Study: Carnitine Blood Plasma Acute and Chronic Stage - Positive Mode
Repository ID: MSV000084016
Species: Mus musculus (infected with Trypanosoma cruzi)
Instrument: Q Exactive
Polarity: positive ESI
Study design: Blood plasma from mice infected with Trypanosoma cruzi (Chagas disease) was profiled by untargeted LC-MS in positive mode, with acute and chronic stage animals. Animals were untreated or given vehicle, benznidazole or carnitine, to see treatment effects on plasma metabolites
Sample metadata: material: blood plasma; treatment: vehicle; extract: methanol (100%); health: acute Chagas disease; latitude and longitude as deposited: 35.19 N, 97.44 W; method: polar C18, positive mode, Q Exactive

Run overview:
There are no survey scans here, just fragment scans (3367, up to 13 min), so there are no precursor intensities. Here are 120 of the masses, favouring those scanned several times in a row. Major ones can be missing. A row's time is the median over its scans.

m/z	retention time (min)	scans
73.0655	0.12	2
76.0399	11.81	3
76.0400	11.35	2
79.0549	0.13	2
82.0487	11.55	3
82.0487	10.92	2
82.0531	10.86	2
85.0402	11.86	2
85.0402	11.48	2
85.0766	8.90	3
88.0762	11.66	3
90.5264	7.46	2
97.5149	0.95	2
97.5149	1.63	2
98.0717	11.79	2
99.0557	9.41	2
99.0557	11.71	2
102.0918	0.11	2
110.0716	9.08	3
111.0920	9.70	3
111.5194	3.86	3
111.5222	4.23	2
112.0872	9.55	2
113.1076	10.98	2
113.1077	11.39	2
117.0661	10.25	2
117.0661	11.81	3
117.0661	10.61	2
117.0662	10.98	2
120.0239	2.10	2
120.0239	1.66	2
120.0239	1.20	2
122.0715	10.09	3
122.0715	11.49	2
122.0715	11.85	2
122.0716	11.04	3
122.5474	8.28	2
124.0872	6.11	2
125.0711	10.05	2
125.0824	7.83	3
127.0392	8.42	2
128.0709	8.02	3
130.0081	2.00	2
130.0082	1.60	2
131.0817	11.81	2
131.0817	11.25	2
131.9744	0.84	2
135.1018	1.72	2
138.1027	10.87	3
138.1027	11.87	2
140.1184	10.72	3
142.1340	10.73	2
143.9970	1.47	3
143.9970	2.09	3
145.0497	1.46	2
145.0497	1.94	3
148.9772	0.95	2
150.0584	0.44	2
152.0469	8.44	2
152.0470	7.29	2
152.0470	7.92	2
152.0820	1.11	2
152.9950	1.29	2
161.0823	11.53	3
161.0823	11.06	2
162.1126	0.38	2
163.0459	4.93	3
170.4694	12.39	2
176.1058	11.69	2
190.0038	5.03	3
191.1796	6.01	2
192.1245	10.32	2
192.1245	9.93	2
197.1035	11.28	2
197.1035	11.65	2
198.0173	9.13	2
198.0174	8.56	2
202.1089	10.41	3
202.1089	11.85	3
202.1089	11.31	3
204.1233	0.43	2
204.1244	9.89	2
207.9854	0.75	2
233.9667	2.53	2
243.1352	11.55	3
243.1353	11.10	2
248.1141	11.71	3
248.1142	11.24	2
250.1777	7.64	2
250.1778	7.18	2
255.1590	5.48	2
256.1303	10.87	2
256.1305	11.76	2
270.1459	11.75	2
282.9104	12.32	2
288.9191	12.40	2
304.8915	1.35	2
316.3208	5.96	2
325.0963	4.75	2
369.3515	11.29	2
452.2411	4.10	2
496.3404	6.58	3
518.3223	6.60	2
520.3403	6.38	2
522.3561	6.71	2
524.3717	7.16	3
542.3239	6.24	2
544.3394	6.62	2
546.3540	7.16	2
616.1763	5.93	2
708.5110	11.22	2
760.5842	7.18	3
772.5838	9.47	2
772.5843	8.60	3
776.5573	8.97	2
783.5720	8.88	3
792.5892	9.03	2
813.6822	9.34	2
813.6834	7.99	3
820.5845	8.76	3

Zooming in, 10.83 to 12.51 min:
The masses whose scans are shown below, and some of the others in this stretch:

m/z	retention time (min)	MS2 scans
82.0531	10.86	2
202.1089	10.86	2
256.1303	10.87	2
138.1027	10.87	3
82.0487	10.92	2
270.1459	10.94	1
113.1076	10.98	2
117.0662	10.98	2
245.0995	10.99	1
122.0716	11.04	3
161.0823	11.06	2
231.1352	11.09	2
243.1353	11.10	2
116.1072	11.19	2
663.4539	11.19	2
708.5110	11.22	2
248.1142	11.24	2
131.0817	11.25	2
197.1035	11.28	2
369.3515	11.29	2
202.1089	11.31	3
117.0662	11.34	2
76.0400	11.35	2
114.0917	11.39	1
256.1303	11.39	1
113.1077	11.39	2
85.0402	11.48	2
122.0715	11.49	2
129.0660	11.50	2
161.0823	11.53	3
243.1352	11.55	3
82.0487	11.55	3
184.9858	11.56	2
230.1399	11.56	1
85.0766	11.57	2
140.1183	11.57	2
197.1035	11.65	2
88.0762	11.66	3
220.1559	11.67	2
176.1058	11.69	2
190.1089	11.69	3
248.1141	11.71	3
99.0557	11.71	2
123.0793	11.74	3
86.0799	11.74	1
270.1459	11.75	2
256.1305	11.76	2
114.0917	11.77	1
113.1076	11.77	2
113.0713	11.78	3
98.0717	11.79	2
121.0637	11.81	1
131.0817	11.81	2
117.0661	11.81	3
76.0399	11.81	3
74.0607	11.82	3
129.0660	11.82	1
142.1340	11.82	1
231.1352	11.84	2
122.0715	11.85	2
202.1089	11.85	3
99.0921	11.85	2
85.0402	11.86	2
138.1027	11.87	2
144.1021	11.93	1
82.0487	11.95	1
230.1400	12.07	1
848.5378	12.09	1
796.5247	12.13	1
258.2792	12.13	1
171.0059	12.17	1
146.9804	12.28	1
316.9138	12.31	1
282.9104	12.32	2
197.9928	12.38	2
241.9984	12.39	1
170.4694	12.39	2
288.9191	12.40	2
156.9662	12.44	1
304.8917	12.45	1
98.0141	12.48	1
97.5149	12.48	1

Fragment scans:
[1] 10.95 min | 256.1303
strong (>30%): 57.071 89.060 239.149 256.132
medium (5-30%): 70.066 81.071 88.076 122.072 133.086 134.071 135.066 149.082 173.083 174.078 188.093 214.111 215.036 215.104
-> Likely magnesium adduct ion: MgC10H21N4Cl+. Estimated probability 0.63.

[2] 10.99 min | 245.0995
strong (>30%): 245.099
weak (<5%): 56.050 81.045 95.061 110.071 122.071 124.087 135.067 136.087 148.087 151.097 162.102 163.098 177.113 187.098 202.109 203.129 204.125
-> By mass alone: 136.087 C7H10N3+, 135.067 C6H7N4+, 124.087 C6H10N3+, 122.071 C6H8N3+, 110.071 C5H8N3+, 95.061 C5H7N2+, 81.045 C4H5N2+.

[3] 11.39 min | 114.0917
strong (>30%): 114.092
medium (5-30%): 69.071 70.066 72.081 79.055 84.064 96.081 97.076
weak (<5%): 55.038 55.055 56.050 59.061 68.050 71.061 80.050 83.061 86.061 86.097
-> The ion is C6H12NO+. Estimated probability 1.00.
Peak formulas, by exact mass: m/z 55.055 C4H7+ | m/z 56.050 C3H6N+ | m/z 68.050 C4H6N+ | m/z 69.071 C5H9+ | m/z 70.066 C4H8N+ | m/z 72.081 C4H10N+ | m/z 79.055 C6H7+ | m/z 80.050 C5H6N+ | m/z 86.061 C4H8NO+ | m/z 86.097 C5H12N+ | m/z 96.081 C6H10N+ | m/z 114.092 C6H12NO+ precursor

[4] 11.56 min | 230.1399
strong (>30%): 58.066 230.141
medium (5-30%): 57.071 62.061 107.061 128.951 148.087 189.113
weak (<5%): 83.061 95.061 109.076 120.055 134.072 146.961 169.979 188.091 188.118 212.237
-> Ion C12H16N5+, likely [M+H]+ of C12H15N5; structure open. A better scan would help confirm this. Estimated probability 0.73.
Peak formulas, by exact mass: m/z 57.071 C4H9+ | m/z 58.066 C3H8N+ | m/z 83.061 C4H7N2+ | m/z 95.061 C5H7N2+ | m/z 107.061 C6H7N2+ | m/z 109.076 C6H9N2+ | m/z 120.055 C6H6N3+ | m/z 134.072 C7H8N3+ | m/z 148.087 C8H10N3+ | m/z 188.118 C11H14N3+ | m/z 189.113 C10H13N4+ | m/z 230.141 C12H16N5+ precursor

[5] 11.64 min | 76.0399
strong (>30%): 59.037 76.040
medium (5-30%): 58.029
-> Ion formula probably C2H6NO2+. Estimated probability 0.67.
Peak formulas, by exact mass: m/z 58.029 C2H4NO+ | m/z 76.040 C2H6NO2+ precursor
Candidates for C2H5NO2 [M+H]+, with the chance of each: 11% N,N-dihydroxyethenamine, C=CN(O)O | 8% Glycine, NCC(=O)O | 6% Nitroethane, CC[N+](=O)[O-] | 5% 2-hydroxyacetamide, NC(=O)CO | 4% Acetohydroxamic acid, CC(=O)NO | 66% none of these

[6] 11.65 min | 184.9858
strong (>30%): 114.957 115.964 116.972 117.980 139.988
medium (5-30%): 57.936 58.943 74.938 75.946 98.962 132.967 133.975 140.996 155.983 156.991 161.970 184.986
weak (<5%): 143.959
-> Reads as inorganic or metal-containing ion. Estimated probability 0.80.

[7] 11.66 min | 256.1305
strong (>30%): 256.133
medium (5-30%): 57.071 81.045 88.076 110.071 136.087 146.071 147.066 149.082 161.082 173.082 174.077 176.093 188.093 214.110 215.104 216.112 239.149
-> Ion formula probably C12H14N7+. A better scan would help confirm this. Estimated probability 0.74.
Peak formulas, by exact mass: m/z 57.071 C4H9+ | m/z 81.045 C4H5N2+ | m/z 110.071 C5H8N3+ | m/z 136.087 C7H10N3+ | m/z 147.066 C7H7N4+ | m/z 149.082 C7H9N4+ | m/z 161.082 C8H9N4+ | m/z 173.082 C9H9N4+ | m/z 174.077 C8H8N5+ | m/z 176.093 C8H10N5+ | m/z 214.110 C11H12N5+ | m/z 215.104 C10H11N6+ | m/z 216.112 C10H12N6+• | m/z 256.133 C12H14N7+ precursor

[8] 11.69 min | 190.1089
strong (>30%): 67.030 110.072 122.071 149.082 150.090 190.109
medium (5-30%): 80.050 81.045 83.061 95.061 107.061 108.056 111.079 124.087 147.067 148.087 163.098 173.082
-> The ion is C9H12N5+. A better scan would help confirm this. Estimated probability 0.94.
Peak formulas, by exact mass: m/z 67.030 C3H3N2+ | m/z 80.050 C5H6N+ | m/z 81.045 C4H5N2+ | m/z 83.061 C4H7N2+ | m/z 95.061 C5H7N2+ | m/z 107.061 C6H7N2+ | m/z 108.056 C5H6N3+ | m/z 110.072 C5H8N3+ | m/z 122.071 C6H8N3+ | m/z 124.087 C6H10N3+ | m/z 147.067 C7H7N4+ | m/z 148.087 C8H10N3+ | m/z 149.082 C7H9N4+ | m/z 150.090 C7H10N4+• | m/z 163.098 C8H11N4+ | m/z 173.082 C9H9N4+ | m/z 190.109 C9H12N5+ precursor

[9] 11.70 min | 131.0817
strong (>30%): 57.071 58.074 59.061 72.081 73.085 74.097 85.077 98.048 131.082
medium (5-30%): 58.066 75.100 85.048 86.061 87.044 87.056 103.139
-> Ion C5H11N2O2+, likely [M+H]+ of C5H10N2O2; structure open. Estimated probability 0.82.
Peak formulas, by exact mass: m/z 57.071 C4H9+ | m/z 58.066 C3H8N+ | m/z 59.061 C2H7N2+ | m/z 72.081 C4H10N+ | m/z 85.077 C4H9N2+ | m/z 86.061 C4H8NO+ | m/z 87.044 C4H7O2+ | m/z 87.056 C3H7N2O+ | m/z 131.082 C5H11N2O2+ precursor

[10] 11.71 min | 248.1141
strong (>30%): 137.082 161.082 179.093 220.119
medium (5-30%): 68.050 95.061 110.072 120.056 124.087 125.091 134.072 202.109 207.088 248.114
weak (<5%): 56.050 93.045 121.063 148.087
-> Ion formula probably C11H14N5O2+. Estimated probability 0.61.
Peak formulas, by exact mass: m/z 68.050 C4H6N+ | m/z 95.061 C5H7N2+ | m/z 110.072 C5H8N3+ | m/z 120.056 C6H6N3+ | m/z 124.087 C6H10N3+ | m/z 134.072 C7H8N3+ | m/z 137.082 C6H9N4+ | m/z 161.082 C8H9N4+ | m/z 179.093 C8H11N4O+ | m/z 202.109 C10H12N5+ | m/z 207.088 C9H11N4O2+ | m/z 248.114 C11H14N5O2+ precursor

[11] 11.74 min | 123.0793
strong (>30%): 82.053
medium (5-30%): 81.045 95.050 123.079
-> By mass alone: 95.050 C6H7O+, 81.045 C4H5N2+.

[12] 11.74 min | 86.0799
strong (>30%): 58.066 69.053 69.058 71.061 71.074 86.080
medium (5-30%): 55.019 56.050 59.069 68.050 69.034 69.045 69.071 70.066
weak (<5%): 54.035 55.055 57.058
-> Ion C4H9N2+, likely [M+H]+ of C4H8N2; structure open. The selected precursor is its M+1 isotope peak. Estimated probability 0.80.

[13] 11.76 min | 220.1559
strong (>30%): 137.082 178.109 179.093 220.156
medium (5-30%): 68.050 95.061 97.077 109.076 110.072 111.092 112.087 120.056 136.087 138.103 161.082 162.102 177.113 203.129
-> Ion formula probably C11H18N5+. Estimated probability 0.52.
Peak formulas, by exact mass: m/z 68.050 C4H6N+ | m/z 95.061 C5H7N2+ | m/z 97.077 C5H9N2+ | m/z 109.076 C6H9N2+ | m/z 110.072 C5H8N3+ | m/z 111.092 C6H11N2+ | m/z 112.087 C5H10N3+ | m/z 120.056 C6H6N3+ | m/z 136.087 C7H10N3+ | m/z 137.082 C6H9N4+ | m/z 138.103 C7H12N3+ | m/z 161.082 C8H9N4+ | m/z 162.102 C9H12N3+ | m/z 178.109 C8H12N5+ | m/z 203.129 C11H15N4+ | m/z 220.156 C11H18N5+ precursor

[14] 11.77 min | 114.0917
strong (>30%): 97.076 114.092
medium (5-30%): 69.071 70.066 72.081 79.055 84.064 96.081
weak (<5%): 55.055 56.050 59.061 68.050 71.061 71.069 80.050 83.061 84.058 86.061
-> The ion is C6H12NO+. Estimated probability 1.00.
Peak formulas, by exact mass: m/z 55.055 C4H7+ | m/z 56.050 C3H6N+ | m/z 68.050 C4H6N+ | m/z 69.071 C5H9+ | m/z 70.066 C4H8N+ | m/z 72.081 C4H10N+ | m/z 79.055 C6H7+ | m/z 80.050 C5H6N+ | m/z 86.061 C4H8NO+ | m/z 96.081 C6H10N+ | m/z 114.092 C6H12NO+ precursor

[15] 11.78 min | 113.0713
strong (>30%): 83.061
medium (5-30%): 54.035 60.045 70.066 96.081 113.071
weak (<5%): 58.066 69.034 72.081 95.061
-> Ion C5H9N2O+, likely [M+H]+ of C5H8N2O; structure open. Estimated probability 0.76.
Peak formulas, by exact mass: m/z 54.035 C3H4N+ | m/z 60.045 C2H6NO+ | m/z 69.034 C4H5O+ | m/z 70.066 C4H8N+ | m/z 83.061 C4H7N2+ | m/z 95.061 C5H7N2+ | m/z 113.071 C5H9N2O+ precursor

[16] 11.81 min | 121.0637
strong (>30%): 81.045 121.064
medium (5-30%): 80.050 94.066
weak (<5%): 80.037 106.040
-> By mass alone: 81.045 C4H5N2+, 80.050 C5H6N+.

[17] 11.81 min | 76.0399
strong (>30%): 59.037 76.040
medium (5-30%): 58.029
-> Ion formula probably C2H6NO2+. Estimated probability 0.67.
Peak formulas, by exact mass: m/z 58.029 C2H4NO+ | m/z 76.040 C2H6NO2+ precursor
Candidates for C2H5NO2 [M+H]+, with the chance of each: 11% N,N-dihydroxyethenamine, C=CN(O)O | 8% Glycine, NCC(=O)O | 6% Nitroethane, CC[N+](=O)[O-] | 5% 2-hydroxyacetamide, NC(=O)CO | 4% Acetohydroxamic acid, CC(=O)NO | 66% none of these

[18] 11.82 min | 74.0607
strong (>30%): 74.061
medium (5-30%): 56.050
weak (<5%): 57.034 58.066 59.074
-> The ion is C3H8NO+. Estimated probability 0.92.
Peak formulas, by exact mass: m/z 56.050 C3H6N+ | m/z 57.034 C3H5O+ | m/z 74.061 C3H8NO+ precursor
Candidates for C3H7NO [M+H]+, with the chance of each: 17% N-Methylacetamide, CNC(C)=O | 7% Acetone oxime, CC(C)=NO | 4% 3-methylaziridin-2-ol, CC1NC1O | 3% Oxazolidine, C1COCN1 | 69% none of these

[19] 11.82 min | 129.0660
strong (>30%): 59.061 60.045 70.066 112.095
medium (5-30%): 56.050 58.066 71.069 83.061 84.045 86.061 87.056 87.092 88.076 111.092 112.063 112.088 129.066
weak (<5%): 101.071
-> The ion is C5H9N2O2+. Estimated probability 0.99.
Peak formulas, by exact mass: m/z 56.050 C3H6N+ | m/z 58.066 C3H8N+ | m/z 59.061 C2H7N2+ | m/z 60.045 C2H6NO+ | m/z 70.066 C4H8N+ | m/z 83.061 C4H7N2+ | m/z 84.045 C4H6NO+ | m/z 86.061 C4H8NO+ | m/z 87.056 C3H7N2O+ | m/z 101.071 C4H9N2O+ | m/z 129.066 C5H9N2O2+ precursor

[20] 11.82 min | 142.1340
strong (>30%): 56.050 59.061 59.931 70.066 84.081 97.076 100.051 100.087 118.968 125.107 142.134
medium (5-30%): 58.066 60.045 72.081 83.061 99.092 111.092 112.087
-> The ion is C7H16N3+. Estimated probability 0.96.
Peak formulas, by exact mass: m/z 56.050 C3H6N+ | m/z 58.066 C3H8N+ | m/z 59.061 C2H7N2+ | m/z 70.066 C4H8N+ | m/z 72.081 C4H10N+ | m/z 83.061 C4H7N2+ | m/z 84.081 C5H10N+ | m/z 97.076 C5H9N2+ | m/z 99.092 C5H11N2+ | m/z 100.087 C4H10N3+ | m/z 111.092 C6H11N2+ | m/z 112.087 C5H10N3+ | m/z 125.107 C7H13N2+ | m/z 142.134 C7H16N3+ precursor

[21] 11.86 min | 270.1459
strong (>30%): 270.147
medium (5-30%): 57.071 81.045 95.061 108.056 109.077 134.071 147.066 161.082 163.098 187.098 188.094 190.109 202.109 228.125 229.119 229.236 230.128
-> By mass alone: 134.071 C7H8N3+, 109.077 C6H9N2+, 108.056 C5H6N3+, 95.061 C5H7N2+, 81.045 C4H5N2+, 57.071 C4H9+.

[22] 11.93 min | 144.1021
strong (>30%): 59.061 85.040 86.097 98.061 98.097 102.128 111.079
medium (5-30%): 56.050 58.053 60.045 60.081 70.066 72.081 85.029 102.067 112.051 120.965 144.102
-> The ion is C7H14NO2+.

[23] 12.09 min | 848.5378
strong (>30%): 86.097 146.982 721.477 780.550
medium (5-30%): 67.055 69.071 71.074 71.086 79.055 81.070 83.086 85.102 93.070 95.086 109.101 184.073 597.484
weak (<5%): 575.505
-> By mass alone: 109.101 C8H13+, 95.086 C7H11+, 93.070 C7H9+, 86.097 C5H12N+, 85.102 C6H13+, 83.086 C6H11+, 81.070 C6H9+, 79.055 C6H7+, 71.086 C5H11+, 69.071 C5H9+, 67.055 C5H7+.

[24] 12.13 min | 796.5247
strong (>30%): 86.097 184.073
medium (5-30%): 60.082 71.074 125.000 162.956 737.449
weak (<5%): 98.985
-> Probably PC 34:2, C42H80NO8P, as [M+K]+. Another ion of the same compound would help confirm this. Estimated probability 0.83.
Peak formulas, by exact mass: m/z 60.082 C3H10N+ | m/z 86.097 C5H12N+ | m/z 162.956 C2H5KO4P+

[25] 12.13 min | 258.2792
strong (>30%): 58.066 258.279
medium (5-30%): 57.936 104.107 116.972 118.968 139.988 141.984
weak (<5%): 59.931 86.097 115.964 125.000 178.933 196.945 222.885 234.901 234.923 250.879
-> Ion formula probably C16H36NO+.

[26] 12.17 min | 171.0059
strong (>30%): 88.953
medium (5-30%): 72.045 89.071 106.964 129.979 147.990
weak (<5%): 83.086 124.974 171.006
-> Not annotated.

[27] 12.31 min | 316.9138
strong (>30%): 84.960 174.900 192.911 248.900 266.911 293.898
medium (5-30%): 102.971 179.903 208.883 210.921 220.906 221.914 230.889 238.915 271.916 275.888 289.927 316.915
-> Reads as inorganic or metal-containing ion. Estimated probability 0.80.

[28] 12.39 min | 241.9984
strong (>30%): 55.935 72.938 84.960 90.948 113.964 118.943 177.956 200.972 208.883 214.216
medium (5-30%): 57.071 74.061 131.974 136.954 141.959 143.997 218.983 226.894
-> Reads as inorganic or metal-containing ion. Estimated probability 0.80.

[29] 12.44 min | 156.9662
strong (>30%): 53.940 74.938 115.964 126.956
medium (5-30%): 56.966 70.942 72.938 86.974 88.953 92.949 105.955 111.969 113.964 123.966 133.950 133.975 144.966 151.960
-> Reads as inorganic or metal-containing ion. Estimated probability 0.80.

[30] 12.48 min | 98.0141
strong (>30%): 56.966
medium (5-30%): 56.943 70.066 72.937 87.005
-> Reads as inorganic or metal-containing ion. A better scan would help confirm this. Estimated probability 0.72.

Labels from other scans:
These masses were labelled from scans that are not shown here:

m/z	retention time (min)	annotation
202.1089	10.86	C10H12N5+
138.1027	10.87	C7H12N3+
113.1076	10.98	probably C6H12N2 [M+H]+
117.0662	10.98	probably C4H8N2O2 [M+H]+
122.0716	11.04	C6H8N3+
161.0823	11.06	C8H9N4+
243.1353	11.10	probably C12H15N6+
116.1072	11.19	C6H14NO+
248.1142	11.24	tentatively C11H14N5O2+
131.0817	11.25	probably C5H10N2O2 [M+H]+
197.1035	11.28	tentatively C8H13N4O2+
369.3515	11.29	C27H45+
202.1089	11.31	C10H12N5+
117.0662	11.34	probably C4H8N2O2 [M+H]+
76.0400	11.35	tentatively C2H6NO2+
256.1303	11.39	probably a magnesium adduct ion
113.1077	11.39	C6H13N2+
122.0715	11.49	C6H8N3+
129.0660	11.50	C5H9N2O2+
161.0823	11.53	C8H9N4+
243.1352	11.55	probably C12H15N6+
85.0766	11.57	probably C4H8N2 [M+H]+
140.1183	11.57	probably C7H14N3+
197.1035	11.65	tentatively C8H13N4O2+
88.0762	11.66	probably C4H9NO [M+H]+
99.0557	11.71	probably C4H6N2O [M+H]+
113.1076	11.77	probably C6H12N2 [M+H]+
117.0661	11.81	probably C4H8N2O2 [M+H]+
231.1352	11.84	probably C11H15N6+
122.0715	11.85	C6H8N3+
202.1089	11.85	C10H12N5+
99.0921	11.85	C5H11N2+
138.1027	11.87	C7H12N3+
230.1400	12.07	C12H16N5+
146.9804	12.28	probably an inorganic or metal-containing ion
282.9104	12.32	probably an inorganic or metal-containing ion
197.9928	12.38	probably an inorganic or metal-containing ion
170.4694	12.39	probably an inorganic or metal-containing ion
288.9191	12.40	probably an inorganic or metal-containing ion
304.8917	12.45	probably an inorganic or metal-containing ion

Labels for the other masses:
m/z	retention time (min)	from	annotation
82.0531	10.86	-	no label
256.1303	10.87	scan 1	probably a magnesium adduct ion
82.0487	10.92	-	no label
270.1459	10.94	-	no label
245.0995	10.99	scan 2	no label
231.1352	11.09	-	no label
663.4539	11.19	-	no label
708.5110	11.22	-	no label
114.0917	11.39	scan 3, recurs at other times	C6H12NO+ (perhaps background, or a peak's tail)
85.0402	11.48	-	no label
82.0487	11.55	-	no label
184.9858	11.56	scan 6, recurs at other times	probably an inorganic or metal-containing ion (perhaps background, or a peak's tail)
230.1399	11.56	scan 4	probably C12H15N5 [M+H]+
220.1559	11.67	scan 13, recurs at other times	tentatively C11H18N5+ (perhaps background, or a peak's tail)
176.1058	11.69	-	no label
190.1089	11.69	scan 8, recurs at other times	probably C9H12N5+ (perhaps background, or a peak's tail)
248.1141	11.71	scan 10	tentatively C11H14N5O2+
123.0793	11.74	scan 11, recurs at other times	no label (perhaps background, or a peak's tail)
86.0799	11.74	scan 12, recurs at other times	perhaps an isotope peak of C4H9N2+ (perhaps background, or a peak's tail)
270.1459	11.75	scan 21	no label
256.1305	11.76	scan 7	tentatively C12H14N7+
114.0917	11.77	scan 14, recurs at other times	C6H12NO+ (perhaps background, or a peak's tail)
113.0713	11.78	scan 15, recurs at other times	probably C5H8N2O [M+H]+ (perhaps background, or a peak's tail)
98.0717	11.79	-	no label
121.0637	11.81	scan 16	no label
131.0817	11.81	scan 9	probably C5H10N2O2 [M+H]+
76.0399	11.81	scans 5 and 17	tentatively C2H6NO2+
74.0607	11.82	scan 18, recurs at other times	C3H8NO+ (perhaps background, or a peak's tail)
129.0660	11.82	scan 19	C5H9N2O2+
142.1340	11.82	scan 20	C7H16N3+
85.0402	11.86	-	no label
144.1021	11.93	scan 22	probably C7H14NO2+
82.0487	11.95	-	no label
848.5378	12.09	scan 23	no label
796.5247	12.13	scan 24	likely PC 34:2, C42H80NO8P [M+K]+
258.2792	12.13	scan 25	tentatively C16H36NO+
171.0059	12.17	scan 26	no label
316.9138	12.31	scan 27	probably an inorganic or metal-containing ion
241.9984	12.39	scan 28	probably an inorganic or metal-containing ion
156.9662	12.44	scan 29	probably an inorganic or metal-containing ion
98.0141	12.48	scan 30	probably an inorganic or metal-containing ion
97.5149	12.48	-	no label